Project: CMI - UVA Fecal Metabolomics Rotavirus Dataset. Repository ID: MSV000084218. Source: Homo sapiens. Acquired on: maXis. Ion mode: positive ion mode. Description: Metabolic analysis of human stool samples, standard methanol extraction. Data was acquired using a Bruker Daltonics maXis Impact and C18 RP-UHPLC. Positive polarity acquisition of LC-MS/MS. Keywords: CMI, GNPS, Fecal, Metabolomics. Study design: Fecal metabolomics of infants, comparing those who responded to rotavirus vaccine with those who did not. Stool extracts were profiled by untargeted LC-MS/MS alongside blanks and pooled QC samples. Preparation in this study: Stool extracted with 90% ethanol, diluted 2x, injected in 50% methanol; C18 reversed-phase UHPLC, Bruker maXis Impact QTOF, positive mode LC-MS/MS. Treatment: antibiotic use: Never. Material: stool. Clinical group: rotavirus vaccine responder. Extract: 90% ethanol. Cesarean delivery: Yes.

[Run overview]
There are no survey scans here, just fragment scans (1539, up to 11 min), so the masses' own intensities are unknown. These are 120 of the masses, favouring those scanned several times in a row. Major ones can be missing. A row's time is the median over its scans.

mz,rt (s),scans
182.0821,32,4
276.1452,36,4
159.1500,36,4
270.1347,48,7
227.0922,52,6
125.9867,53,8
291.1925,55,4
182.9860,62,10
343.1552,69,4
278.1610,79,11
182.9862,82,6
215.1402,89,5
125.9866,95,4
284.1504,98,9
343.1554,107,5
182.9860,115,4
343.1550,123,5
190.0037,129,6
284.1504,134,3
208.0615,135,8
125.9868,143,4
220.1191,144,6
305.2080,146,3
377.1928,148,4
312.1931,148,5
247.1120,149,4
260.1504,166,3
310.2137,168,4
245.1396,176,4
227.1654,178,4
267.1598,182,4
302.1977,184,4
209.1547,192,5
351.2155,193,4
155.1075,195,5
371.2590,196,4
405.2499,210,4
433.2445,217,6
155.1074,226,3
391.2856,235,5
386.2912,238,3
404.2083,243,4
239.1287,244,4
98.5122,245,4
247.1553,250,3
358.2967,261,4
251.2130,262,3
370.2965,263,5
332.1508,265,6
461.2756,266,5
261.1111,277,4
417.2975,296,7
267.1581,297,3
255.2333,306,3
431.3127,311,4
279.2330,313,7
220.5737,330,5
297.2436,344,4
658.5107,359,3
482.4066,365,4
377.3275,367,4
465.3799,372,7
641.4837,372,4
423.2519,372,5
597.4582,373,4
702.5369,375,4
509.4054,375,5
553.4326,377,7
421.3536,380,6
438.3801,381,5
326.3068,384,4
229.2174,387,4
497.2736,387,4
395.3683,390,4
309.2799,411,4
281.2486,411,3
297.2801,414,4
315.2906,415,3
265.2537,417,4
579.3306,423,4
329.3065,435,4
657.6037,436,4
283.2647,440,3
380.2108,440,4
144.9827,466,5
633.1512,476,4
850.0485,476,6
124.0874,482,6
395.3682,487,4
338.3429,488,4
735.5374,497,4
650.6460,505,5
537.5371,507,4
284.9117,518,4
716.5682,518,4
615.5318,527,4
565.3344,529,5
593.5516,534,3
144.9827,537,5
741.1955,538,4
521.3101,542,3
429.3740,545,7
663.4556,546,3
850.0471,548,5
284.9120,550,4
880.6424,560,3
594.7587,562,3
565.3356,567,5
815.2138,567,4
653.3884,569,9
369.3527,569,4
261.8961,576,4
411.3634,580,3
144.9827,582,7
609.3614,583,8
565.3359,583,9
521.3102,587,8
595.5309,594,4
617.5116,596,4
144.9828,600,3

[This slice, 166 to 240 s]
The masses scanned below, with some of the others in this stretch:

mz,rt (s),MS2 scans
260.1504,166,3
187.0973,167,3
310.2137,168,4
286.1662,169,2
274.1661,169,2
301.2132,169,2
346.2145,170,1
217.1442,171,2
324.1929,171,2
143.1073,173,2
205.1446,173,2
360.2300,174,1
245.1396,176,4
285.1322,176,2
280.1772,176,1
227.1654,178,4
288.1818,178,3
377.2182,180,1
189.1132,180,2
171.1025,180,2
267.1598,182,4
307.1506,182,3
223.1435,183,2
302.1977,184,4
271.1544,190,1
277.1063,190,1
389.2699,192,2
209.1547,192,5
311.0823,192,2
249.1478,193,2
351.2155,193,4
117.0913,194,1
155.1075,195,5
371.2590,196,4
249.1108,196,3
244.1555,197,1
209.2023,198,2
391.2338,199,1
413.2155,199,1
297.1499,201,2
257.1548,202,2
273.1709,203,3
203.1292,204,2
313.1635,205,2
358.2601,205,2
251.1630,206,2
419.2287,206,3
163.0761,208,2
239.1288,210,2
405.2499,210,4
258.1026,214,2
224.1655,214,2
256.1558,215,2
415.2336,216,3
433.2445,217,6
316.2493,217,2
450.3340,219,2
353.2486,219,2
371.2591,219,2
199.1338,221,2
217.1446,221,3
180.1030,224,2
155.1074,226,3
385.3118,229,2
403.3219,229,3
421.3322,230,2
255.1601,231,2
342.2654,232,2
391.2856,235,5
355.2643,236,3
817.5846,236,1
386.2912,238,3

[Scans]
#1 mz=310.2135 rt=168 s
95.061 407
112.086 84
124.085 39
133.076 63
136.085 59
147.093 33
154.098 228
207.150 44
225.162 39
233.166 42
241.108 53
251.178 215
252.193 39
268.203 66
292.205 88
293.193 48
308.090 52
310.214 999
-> Likely formula C16H27N3O3 ([M+H]+, ion C16H28N3O3+). (p = 0.83).
Fragment ions:
- 95.061 = C5H7N2+
- 133.076 = C8H9N2+ loss of C8H19NO3
- 147.093 = C9H11N2+ loss of C7H17NO3
- 154.098 = C7H12N3O+ loss of C9H16O2
- 207.150 = C12H19N2O+ loss of C4H9NO2
- 233.166 = C14H21N2O+ loss of C2H7NO2
- 268.203 = C14H26N3O2+ loss of C2H2O
- 310.214 = precursor

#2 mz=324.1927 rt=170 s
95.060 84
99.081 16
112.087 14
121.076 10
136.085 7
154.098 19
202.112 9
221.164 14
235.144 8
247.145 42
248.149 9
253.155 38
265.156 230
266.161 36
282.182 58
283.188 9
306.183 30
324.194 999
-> Ion formula probably C16H26N3O4+. (p = 0.83).
Fragment ions:
- 95.060 = C5H7N2+
- 99.081 = C6H11O+
- 112.087 = C5H10N3+
- 121.076 = C7H9N2+
- 154.098 = C7H12N3O+ loss of C9H14O3
- 247.145 = C14H19N2O2+ loss of C2H7NO2
- 253.155 = C13H21N2O3+ loss of C3H5NO
- 265.156 = C14H21N2O3+ loss of C2H5NO
- 282.182 = C14H24N3O3+ loss of C2H2O
- 306.183 = C16H24N3O3+ loss of H2O
- 324.194 = precursor

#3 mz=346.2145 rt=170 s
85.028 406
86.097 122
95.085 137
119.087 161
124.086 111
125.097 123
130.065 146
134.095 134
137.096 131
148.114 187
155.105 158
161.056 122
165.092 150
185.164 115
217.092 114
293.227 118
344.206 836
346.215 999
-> Small ions: 165.092 C10H13O2+, 137.096 C9H13O+, 130.065 C9H8N+, 95.085 C7H11+, 86.097 C5H12N+, 85.028 C4H5O2+. Possible markers: 130.065 (indole methylene).

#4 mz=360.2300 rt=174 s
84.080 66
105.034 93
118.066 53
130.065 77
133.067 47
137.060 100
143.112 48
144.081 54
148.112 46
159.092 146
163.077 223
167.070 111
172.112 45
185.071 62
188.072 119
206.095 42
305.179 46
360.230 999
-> Small ions: 172.112 C12H14N+, 159.092 C10H11N2+, 148.112 C10H14N+, 144.081 C10H10N+, 130.065 C9H8N+. Possible markers: 159.092 (tryptophan immonium), 130.065 (indole methylene).

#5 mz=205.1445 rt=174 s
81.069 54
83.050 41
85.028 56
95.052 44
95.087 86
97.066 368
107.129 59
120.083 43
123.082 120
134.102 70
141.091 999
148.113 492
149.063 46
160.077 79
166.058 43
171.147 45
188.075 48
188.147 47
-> Likely formula C10H20O4 ([M+H]+, ion C10H21O4+). (p = 0.71).
Fragment ions:
- 83.050 = C5H7O+
- 85.028 = C4H5O2+
- 97.066 = C6H9O+
- 141.091 = C8H13O2+

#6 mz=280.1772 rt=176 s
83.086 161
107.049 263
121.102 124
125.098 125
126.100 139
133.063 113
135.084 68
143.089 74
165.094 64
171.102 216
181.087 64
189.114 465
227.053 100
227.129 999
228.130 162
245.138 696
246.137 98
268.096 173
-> Ion formula probably C12H26NO6+.

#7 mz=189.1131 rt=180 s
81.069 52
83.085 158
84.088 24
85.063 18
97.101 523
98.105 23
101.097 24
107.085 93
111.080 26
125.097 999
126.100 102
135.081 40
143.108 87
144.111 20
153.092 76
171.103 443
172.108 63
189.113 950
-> [M+H]+, C9H16O4, O=C(O)CCCCCCCC(=O)O, Azelaic acid [level 2] In shorthand, FA 9:1;O2. Stereochemistry is not determined.
Fragment ions:
- 97.101 = C7H13+ loss of C2H4O4
- 107.085 = C8H11+
- 125.097 = C8H13O+ loss of CH2O2 + H2O
- 135.081 = C9H11O+ loss of 3 H2O
- 143.108 = C8H15O2+ loss of CH2O2
- 153.092 = C9H13O2+ loss of 2 H2O
- 171.103 = C9H15O3+ loss of H2O
- 189.113 = precursor

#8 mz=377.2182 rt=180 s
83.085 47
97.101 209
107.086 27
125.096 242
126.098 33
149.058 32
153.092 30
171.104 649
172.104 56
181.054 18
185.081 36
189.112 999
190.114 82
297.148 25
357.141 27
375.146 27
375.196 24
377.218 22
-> Appears at about the same time as scan 7, and together they fit one molecule, C9H16O4, as [M+H]+ there and [2M+H]+ here. So this ion is probably C18H33O8+.
Fragment ions:
- 83.085 = C6H11+
- 97.101 = C7H13+
- 125.096 = C8H13O+
- 189.112 = C9H17O4+ loss of C9H16O4
- 377.218 = precursor

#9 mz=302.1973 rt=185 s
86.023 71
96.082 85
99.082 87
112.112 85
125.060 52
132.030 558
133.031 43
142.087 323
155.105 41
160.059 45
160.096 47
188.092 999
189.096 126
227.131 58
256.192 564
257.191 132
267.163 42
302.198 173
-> Likely formula C15H27NO5 ([M+H]+, ion C15H28NO5+). (p = 0.95). Likely class: Carboxylic acids and derivatives.
Fragment ions:
- 86.023 = C3H4NO2+
- 96.082 = C6H10N+
- 112.112 = C7H14N+ loss of C8H14O5
- 125.060 = C7H9O2+ loss of C8H19NO3
- 132.030 = C4H6NO4+ loss of C11H22O
- 142.087 = C7H12NO2+ loss of C8H16O3
- 160.096 = C7H14NO3+ loss of C8H14O2
- 188.092 = C8H14NO4+ loss of C7H14O
- 256.192 = C14H26NO3+ loss of CH2O2
- 302.198 = precursor

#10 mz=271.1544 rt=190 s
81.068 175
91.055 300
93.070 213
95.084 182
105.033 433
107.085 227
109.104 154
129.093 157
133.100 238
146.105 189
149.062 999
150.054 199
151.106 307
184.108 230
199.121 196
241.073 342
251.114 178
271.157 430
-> Small ions: 107.085 C8H11+, 93.070 C7H9+, 91.055 C7H7+. Possible markers: 91.055 (benzyl or tropylium).

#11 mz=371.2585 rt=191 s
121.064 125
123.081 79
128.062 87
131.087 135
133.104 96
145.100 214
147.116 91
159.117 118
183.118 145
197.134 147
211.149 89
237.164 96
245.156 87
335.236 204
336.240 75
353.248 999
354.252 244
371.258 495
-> Ion formula C24H35O3+; adduct and structure open. (p = 1.00).
Fragment ions:
- 123.081 = C8H11O+
- 159.117 = C12H15+
- 183.118 = C14H15+ loss of C10H20O3
- 211.149 = C16H19+ loss of C8H16O3
- 237.164 = C18H21+ loss of C6H14O3
- 353.248 = C24H33O2+ loss of H2O
- 371.258 = precursor

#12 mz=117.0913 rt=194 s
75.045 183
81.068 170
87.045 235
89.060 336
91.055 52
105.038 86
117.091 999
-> Likely formula C6H12O2 ([M+H]+, ion C6H13O2+). (p = 0.96).
Possible structures for C6H12O2 [M+H]+ (probability):
- hexanoate, CCCCCC(=O)O, p=0.37
- 4-Methylvaleric acid, CC(C)CCC(=O)O, p=0.07
- 2-Methylvaleric Acid, CCCC(C)C(=O)O, p=0.04
- 2,2-dimethylbutyric acid, CCC(C)(C)C(=O)O, p=0.03
- 2-ethylbutyric acid, CCC(CC)C(=O)O, p=0.03
- something else, p=0.46
Fragment ions:
- 75.045 = C3H7O2+ loss of C3H6
- 87.045 = C4H7O2+ loss of C2H6
- 89.060 = C4H9O2+ loss of C2H4
- 117.091 = precursor

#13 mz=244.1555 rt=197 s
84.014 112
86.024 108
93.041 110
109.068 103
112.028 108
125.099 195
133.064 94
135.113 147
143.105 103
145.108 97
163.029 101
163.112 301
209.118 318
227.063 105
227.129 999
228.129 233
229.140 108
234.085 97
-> Ion formula C12H22NO4+; adduct and structure open. (p = 0.98).
Fragment ions:
- 163.112 = C11H15O+
- 209.118 = C12H17O3+ loss of H2O + NH3
- 227.129 = C12H19O4+ loss of NH3

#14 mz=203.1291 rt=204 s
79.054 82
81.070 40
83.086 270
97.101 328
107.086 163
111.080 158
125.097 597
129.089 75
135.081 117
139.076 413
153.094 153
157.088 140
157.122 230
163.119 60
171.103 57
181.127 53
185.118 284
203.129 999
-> Likely formula C10H18O4 ([M+H]+, ion C10H19O4+). (p = 0.94).
Possible structures for C10H18O4 [M+H]+ (probability):
- COC(=O)CCCCCCCC(=O)O, p=0.48
- Sebacic acid, O=C(O)CCCCCCCCC(=O)O, p=0.19
- something else, p=0.33
Fragment ions:
- 79.054 = C6H7+
- 81.070 = C6H9+ loss of C4H10O4
- 83.086 = C6H11+ loss of C4H8O4
- 97.101 = C7H13+ loss of C3H6O4
- 107.086 = C8H11+
- 111.080 = C7H11O+ loss of C3H8O3
- 125.097 = C8H13O+ loss of C2H6O3
- 135.081 = C9H11O+
- 139.076 = C8H11O2+
- 157.122 = C9H17O2+ loss of CH2O2
- 171.103 = C9H15O3+ loss of CH4O
- 185.118 = C10H17O3+ loss of H2O
- 203.129 = precursor

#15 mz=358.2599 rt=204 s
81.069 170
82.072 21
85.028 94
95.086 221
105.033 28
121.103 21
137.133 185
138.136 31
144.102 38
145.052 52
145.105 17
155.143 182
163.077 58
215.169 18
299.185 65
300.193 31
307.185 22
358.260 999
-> Level 3: CAR 12:1;O | C19H35NO5 | [M+H]+.
Fragment ions:
- 81.069 = C6H9+
- 85.028 = C4H5O2+
- 95.086 = C7H11+
- 137.133 = C10H17+
- 144.102 = C7H14NO2+
- 145.052 = C9H7NO+•
- 155.143 = C10H19O+
- 163.077 = C10H11O2+
- 299.185 = C16H27O5+ loss of C3H9N
- 358.260 = precursor

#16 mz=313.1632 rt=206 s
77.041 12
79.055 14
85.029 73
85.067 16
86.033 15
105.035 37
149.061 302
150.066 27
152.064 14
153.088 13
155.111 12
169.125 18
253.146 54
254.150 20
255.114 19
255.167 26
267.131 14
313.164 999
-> Likely formula C14H26O6 ([M+Na]+, ion C14H26NaO6+). Another ion of the same compound would help confirm this. (p = 0.93).
Fragment ions:
- 79.055 = C6H7+
- 85.029 = C4H5O2+
- 149.061 = C9H9O2+
- 153.088 = C7H14NaO2+ loss of C7H12O4
- 313.164 = precursor

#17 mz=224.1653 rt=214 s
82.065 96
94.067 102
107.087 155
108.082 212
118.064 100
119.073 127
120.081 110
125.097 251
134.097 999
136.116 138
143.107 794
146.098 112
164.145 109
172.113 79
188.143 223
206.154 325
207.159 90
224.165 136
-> Likely formula C13H21NO2 ([M+H]+, ion C13H22NO2+). (p = 0.93).
Fragment ions:
- 82.065 = C5H8N+ loss of C8H14O2
- 108.082 = C7H10N+ loss of C6H12O2
- 119.073 = C8H9N+•
- 120.081 = C8H10N+ loss of C5H12O2
- 125.097 = C8H13O+ loss of C5H9NO
- 134.097 = C9H12N+ loss of C4H10O2
- 143.107 = C8H15O2+ loss of C5H7N
- 172.113 = C12H14N+
- 188.143 = C13H18N+ loss of 2 H2O
- 206.154 = C13H20NO+ loss of H2O
- 224.165 = precursor

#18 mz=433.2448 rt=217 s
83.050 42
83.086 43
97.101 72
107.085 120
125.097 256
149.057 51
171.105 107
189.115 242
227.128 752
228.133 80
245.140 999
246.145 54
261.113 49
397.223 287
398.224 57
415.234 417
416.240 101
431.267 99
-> Ion formula probably C21H37O9+.
Fragment ions:
- 83.050 = C5H7O+
- 83.086 = C6H11+
- 97.101 = C7H13+
- 107.085 = C8H11+
- 125.097 = C8H13O+
- 227.128 = C12H19O4+
- 245.140 = C12H21O5+ loss of C9H16O4
- 397.223 = C21H33O7+ loss of 2 H2O
- 415.234 = C21H35O8+ loss of H2O

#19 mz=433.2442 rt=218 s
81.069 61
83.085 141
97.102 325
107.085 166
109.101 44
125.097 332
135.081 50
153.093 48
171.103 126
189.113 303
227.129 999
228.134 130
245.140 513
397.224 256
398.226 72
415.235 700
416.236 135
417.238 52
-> Ion formula probably C21H37O9+.
Fragment ions:
- 81.069 = C6H9+
- 83.085 = C6H11+
- 97.102 = C7H13+
- 107.085 = C8H11+
- 109.101 = C8H13+
- 125.097 = C8H13O+
- 135.081 = C9H11O+
- 171.103 = C9H15O3+
- 189.113 = C9H17O4+
- 227.129 = C12H19O4+
- 245.140 = C12H21O5+ loss of C9H16O4
- 397.224 = C21H33O7+ loss of 2 H2O
- 415.235 = C21H35O8+ loss of H2O

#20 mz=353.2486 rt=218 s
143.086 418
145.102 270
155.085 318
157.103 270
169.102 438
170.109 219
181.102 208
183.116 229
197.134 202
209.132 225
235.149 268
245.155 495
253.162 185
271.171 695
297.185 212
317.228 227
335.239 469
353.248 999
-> Ion formula C24H33O2+; adduct and structure open. (p = 1.00). Likely class: Steroids and steroid derivatives.
Fragment ions:
- 143.086 = C11H11+
- 145.102 = C11H13+
- 169.102 = C13H13+ loss of C11H20O2
- 170.109 = C13H14+•
- 181.102 = C14H13+ loss of C10H20O2
- 209.132 = C16H17+ loss of C8H16O2
- 235.149 = C18H19+ loss of C6H14O2
- 245.155 = C16H21O2+ loss of C8H12
- 271.171 = C18H23O2+ loss of C6H10
- 297.185 = C20H25O2+ loss of C4H8
- 317.228 = C24H29+ loss of 2 H2O
- 335.239 = C24H31O+ loss of H2O
- 353.248 = precursor

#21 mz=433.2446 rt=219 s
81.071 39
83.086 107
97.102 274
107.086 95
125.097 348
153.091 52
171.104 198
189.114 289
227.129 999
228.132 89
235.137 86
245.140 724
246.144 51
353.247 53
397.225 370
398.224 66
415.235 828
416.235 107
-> Ion formula probably C21H37O9+.
Fragment ions:
- 83.086 = C6H11+
- 97.102 = C7H13+
- 107.086 = C8H11+
- 125.097 = C8H13O+
- 153.091 = C9H13O2+
- 227.129 = C12H19O4+
- 245.140 = C12H21O5+ loss of C9H16O4
- 397.225 = C21H33O7+ loss of 2 H2O
- 415.235 = C21H35O8+ loss of H2O

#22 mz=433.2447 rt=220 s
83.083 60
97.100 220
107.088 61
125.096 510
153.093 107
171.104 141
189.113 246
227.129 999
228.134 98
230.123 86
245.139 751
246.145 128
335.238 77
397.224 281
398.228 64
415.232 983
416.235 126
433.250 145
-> Ion formula probably C21H37O9+.
Fragment ions:
- 125.096 = C8H13O+
- 189.113 = C9H17O4+
- 227.129 = C12H19O4+
- 245.139 = C12H21O5+ loss of C9H16O4
- 397.224 = C21H33O7+ loss of 2 H2O
- 415.232 = C21H35O8+ loss of H2O

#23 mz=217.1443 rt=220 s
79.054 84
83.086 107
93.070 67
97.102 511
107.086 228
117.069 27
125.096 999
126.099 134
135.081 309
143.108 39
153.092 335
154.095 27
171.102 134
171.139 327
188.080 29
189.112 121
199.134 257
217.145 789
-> Ion formula C11H21O4+; adduct and structure open. (p = 1.00).
Fragment ions:
- 79.054 = C6H7+
- 83.086 = C6H11+ loss of C5H10O4
- 93.070 = C7H9+
- 97.102 = C7H13+ loss of C4H8O4
- 107.086 = C8H11+
- 125.096 = C8H13O+ loss of C3H8O3
- 135.081 = C9H11O+
- 153.092 = C9H13O2+
- 171.102 = C9H15O3+ loss of C2H6O
- 171.139 = C10H19O2+ loss of CH2O2
- 189.112 = C9H17O4+ loss of C2H4
- 199.134 = C11H19O3+ loss of H2O
- 217.145 = precursor

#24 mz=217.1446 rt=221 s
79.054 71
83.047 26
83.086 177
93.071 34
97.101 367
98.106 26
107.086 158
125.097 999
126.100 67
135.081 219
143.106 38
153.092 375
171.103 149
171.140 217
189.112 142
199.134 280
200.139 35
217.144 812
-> Ion formula C11H21O4+; adduct and structure open. (p = 1.00).
Fragment ions:
- 79.054 = C6H7+
- 83.086 = C6H11+ loss of C5H10O4
- 97.101 = C7H13+ loss of C4H8O4
- 107.086 = C8H11+
- 125.097 = C8H13O+ loss of C3H8O3
- 135.081 = C9H11O+
- 153.092 = C9H13O2+
- 171.103 = C9H15O3+ loss of C2H6O
- 189.112 = C9H17O4+ loss of C2H4
- 199.134 = C11H19O3+ loss of H2O
- 217.144 = precursor

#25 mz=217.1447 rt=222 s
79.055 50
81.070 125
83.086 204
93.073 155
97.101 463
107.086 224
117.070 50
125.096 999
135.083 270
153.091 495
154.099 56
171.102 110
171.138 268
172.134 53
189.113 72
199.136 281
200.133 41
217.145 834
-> Ion formula C11H21O4+; adduct and structure open. (p = 1.00).
Fragment ions:
- 79.055 = C6H7+
- 81.070 = C6H9+ loss of C5H12O4
- 83.086 = C6H11+ loss of C5H10O4
- 97.101 = C7H13+ loss of C4H8O4
- 107.086 = C8H11+
- 117.070 = C9H9+
- 125.096 = C8H13O+ loss of C3H8O3
- 153.091 = C9H13O2+
- 171.102 = C9H15O3+ loss of C2H6O
- 171.138 = C10H19O2+ loss of CH2O2
- 189.113 = C9H17O4+ loss of C2H4
- 217.145 = precursor

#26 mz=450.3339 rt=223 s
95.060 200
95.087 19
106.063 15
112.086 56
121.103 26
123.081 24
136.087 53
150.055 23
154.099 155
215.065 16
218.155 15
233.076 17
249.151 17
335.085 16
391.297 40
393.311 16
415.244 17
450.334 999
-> Small ions: 136.087 C7H10N3+, 123.081 C8H11O+, 95.060 C5H7N2+. Formula candidates: C25H44N3O4+ 0.21.

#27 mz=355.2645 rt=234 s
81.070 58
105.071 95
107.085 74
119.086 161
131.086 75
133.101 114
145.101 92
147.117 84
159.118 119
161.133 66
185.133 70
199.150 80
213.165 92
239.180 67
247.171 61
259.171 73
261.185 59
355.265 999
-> Ion formula C24H35O2+; adduct and structure open. (p = 1.00). Likely class: Steroids and steroid derivatives.
Possible structures for C24H38O4 [M+H-2H2O]+ (probability):
- 3alpha,12beta-Dihydroxy-5beta-chol-9(11)-en-24-oic Acid, CC(CCC(=O)O)C1CCC2C3CCC4CC(O)CCC4(C)C3=CC(O)C12C, p=0.10
- CC(CCC(=O)O)C1CCC2C3C(O)CC4CCC=CC4(C)C3CC(O)C12C, p=0.05
- something else, p=0.85
Fragment ions:
- 81.070 = C6H9+
- 105.071 = C8H9+
- 107.085 = C8H11+
- 119.086 = C9H11+
- 131.086 = C10H11+
- 133.101 = C10H13+
- 145.101 = C11H13+
- 147.117 = C11H15+
- 161.133 = C12H17+ loss of C12H18O2
- 185.133 = C14H17+ loss of C10H18O2
- 213.165 = C16H21+ loss of C8H14O2
- 239.180 = C18H23+ loss of C6H12O2
- 247.171 = C16H23O2+ loss of C8H12
- 261.185 = C17H25O2+ loss of C7H10
- 355.265 = precursor

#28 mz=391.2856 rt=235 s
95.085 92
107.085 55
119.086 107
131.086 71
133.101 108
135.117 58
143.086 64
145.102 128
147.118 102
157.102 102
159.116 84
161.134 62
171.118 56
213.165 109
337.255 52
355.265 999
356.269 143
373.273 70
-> Ion formula C24H39O4+; adduct and structure open. (p = 1.00). Likely class: Steroids and steroid derivatives.
Fragment ions:
- 95.085 = C7H11+
- 107.085 = C8H11+
- 119.086 = C9H11+
- 131.086 = C10H11+
- 135.117 = C10H15+
- 143.086 = C11H11+
- 145.102 = C11H13+
- 147.118 = C11H15+
- 157.102 = C12H13+
- 159.116 = C12H15+
- 161.134 = C12H17+
- 171.118 = C13H15+
- 213.165 = C16H21+ loss of C8H18O4
- 337.255 = C24H33O+ loss of 3 H2O
- 355.265 = C24H35O2+ loss of 2 H2O
- 373.273 = C24H37O3+ loss of H2O

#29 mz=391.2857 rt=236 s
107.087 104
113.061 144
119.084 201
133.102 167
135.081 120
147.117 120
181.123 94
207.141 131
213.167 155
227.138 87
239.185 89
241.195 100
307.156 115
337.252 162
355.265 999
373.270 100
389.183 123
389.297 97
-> Ion formula C24H39O4+; adduct and structure open. (p = 1.00).
Fragment ions:
- 113.061 = C6H9O2+
- 133.102 = C10H13+
- 135.081 = C9H11O+
- 147.117 = C11H15+
- 181.123 = C11H17O2+
- 241.195 = C18H25+ loss of C6H14O4
- 337.252 = C24H33O+ loss of 3 H2O
- 355.265 = C24H35O2+ loss of 2 H2O

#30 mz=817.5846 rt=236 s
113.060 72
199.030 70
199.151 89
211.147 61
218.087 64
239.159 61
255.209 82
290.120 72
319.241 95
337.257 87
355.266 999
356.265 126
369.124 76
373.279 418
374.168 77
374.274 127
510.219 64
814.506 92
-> Ion formula C48H81O10+; adduct and structure open. (p = 0.94).
Fragment ions:
- 113.060 = C6H9O2+
- 355.266 = C24H35O2+

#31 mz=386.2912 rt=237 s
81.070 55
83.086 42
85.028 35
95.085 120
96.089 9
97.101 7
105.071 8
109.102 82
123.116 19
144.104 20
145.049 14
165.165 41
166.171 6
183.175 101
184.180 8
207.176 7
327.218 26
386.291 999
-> Ion formula C21H40NO5+; adduct and structure open. (p = 1.00).
Fragment ions:
- 81.070 = C6H9+
- 83.086 = C6H11+
- 85.028 = C4H5O2+
- 95.085 = C7H11+
- 97.101 = C7H13+
- 105.071 = C8H9+
- 109.102 = C8H13+
- 165.165 = C12H21+
- 183.175 = C12H23O+
- 207.176 = C14H23O+ loss of C7H17NO4
- 327.218 = C18H31O5+ loss of C3H9N
- 386.291 = precursor

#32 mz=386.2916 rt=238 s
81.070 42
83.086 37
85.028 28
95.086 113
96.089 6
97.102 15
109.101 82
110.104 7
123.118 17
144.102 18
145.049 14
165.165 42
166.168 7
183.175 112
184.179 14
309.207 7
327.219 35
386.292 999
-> Likely formula C21H39NO5 ([M+H]+, ion C21H40NO5+). (p = 0.85).
Fragment ions:
- 81.070 = C6H9+
- 83.086 = C6H11+
- 85.028 = C4H5O2+
- 95.086 = C7H11+
- 97.102 = C7H13+
- 109.101 = C8H13+
- 123.118 = C9H15+
- 144.102 = C7H14NO2+
- 145.049 = C6H9O4+
- 165.165 = C12H21+
- 183.175 = C12H23O+
- 309.207 = C18H29O4+
- 327.219 = C18H31O5+ loss of C3H9N
- 386.292 = precursor

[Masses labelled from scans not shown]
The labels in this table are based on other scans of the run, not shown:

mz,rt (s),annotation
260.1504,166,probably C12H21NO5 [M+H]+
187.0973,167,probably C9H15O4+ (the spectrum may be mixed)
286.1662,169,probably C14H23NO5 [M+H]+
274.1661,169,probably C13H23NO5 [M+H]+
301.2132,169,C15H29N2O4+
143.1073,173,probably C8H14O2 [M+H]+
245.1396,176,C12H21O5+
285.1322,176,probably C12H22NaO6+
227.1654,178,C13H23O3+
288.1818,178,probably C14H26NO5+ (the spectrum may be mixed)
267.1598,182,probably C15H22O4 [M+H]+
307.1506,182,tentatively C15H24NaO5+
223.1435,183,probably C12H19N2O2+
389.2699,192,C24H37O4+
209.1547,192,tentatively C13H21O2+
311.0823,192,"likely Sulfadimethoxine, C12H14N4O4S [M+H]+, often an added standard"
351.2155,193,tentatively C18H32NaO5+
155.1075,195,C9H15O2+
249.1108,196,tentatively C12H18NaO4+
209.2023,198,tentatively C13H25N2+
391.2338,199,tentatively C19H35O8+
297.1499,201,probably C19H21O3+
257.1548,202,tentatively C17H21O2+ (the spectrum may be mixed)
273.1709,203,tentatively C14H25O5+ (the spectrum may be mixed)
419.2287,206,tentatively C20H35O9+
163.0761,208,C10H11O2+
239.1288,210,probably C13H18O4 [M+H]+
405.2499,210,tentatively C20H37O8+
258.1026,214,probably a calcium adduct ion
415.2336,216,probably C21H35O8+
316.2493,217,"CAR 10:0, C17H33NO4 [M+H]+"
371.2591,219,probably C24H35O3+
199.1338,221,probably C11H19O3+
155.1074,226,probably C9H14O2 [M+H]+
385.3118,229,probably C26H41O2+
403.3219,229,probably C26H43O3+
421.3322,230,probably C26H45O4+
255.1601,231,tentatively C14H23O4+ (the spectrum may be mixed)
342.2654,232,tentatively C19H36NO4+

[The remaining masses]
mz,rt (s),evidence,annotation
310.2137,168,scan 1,probably C16H27N3O3 [M+H]+
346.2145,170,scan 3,no label
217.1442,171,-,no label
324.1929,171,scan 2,tentatively C16H26N3O4+
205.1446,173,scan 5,probably C10H20O4 [M+H]+
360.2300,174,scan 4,no label
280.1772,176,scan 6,tentatively C12H26NO6+
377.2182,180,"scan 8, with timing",probably [2M+H]+ of the molecule that gives 189.1132 (putatively Azelaic acid)
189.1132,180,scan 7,"putatively Azelaic acid, C9H16O4 [M+H]+"
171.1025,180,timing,probably [M+H-H2O]+ of the molecule that gives 189.1132 (putatively Azelaic acid)
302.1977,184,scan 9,probably C15H27NO5 [M+H]+
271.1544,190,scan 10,no label
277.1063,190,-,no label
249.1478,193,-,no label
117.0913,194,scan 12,probably C6H12O2 [M+H]+
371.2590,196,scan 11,C24H35O3+
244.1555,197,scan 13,C12H22NO4+
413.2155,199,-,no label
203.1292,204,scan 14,probably C10H18O4 [M+H]+
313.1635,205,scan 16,probably C14H26O6 [M+Na]+
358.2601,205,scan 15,"CAR 12:1;O, C19H35NO5 [M+H]+"
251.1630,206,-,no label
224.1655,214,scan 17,probably C13H21NO2 [M+H]+
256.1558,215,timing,probably [M+NH4]+ of the molecule that gives 239.1288 (C13H18O4)
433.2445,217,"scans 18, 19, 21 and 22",tentatively C21H37O9+
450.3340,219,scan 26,no label
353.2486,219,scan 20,C24H33O2+
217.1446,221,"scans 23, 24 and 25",C11H21O4+
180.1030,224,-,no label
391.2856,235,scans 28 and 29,C24H39O4+
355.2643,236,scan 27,C24H35O2+
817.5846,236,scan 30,C48H81O10+
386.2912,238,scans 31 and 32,probably C21H39NO5 [M+H]+

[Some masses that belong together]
- At 180 s, 3 masses probably come from one molecule, putatively Azelaic acid (C9H16O4): 189.1132 [M+H]+, 171.1025 [M+H-H2O]+ and 377.2182 [2M+H]+.
- At 210 s, 2 masses probably come from one molecule, C13H18O4: 239.1288 [M+H]+ and 256.1558 [M+NH4]+.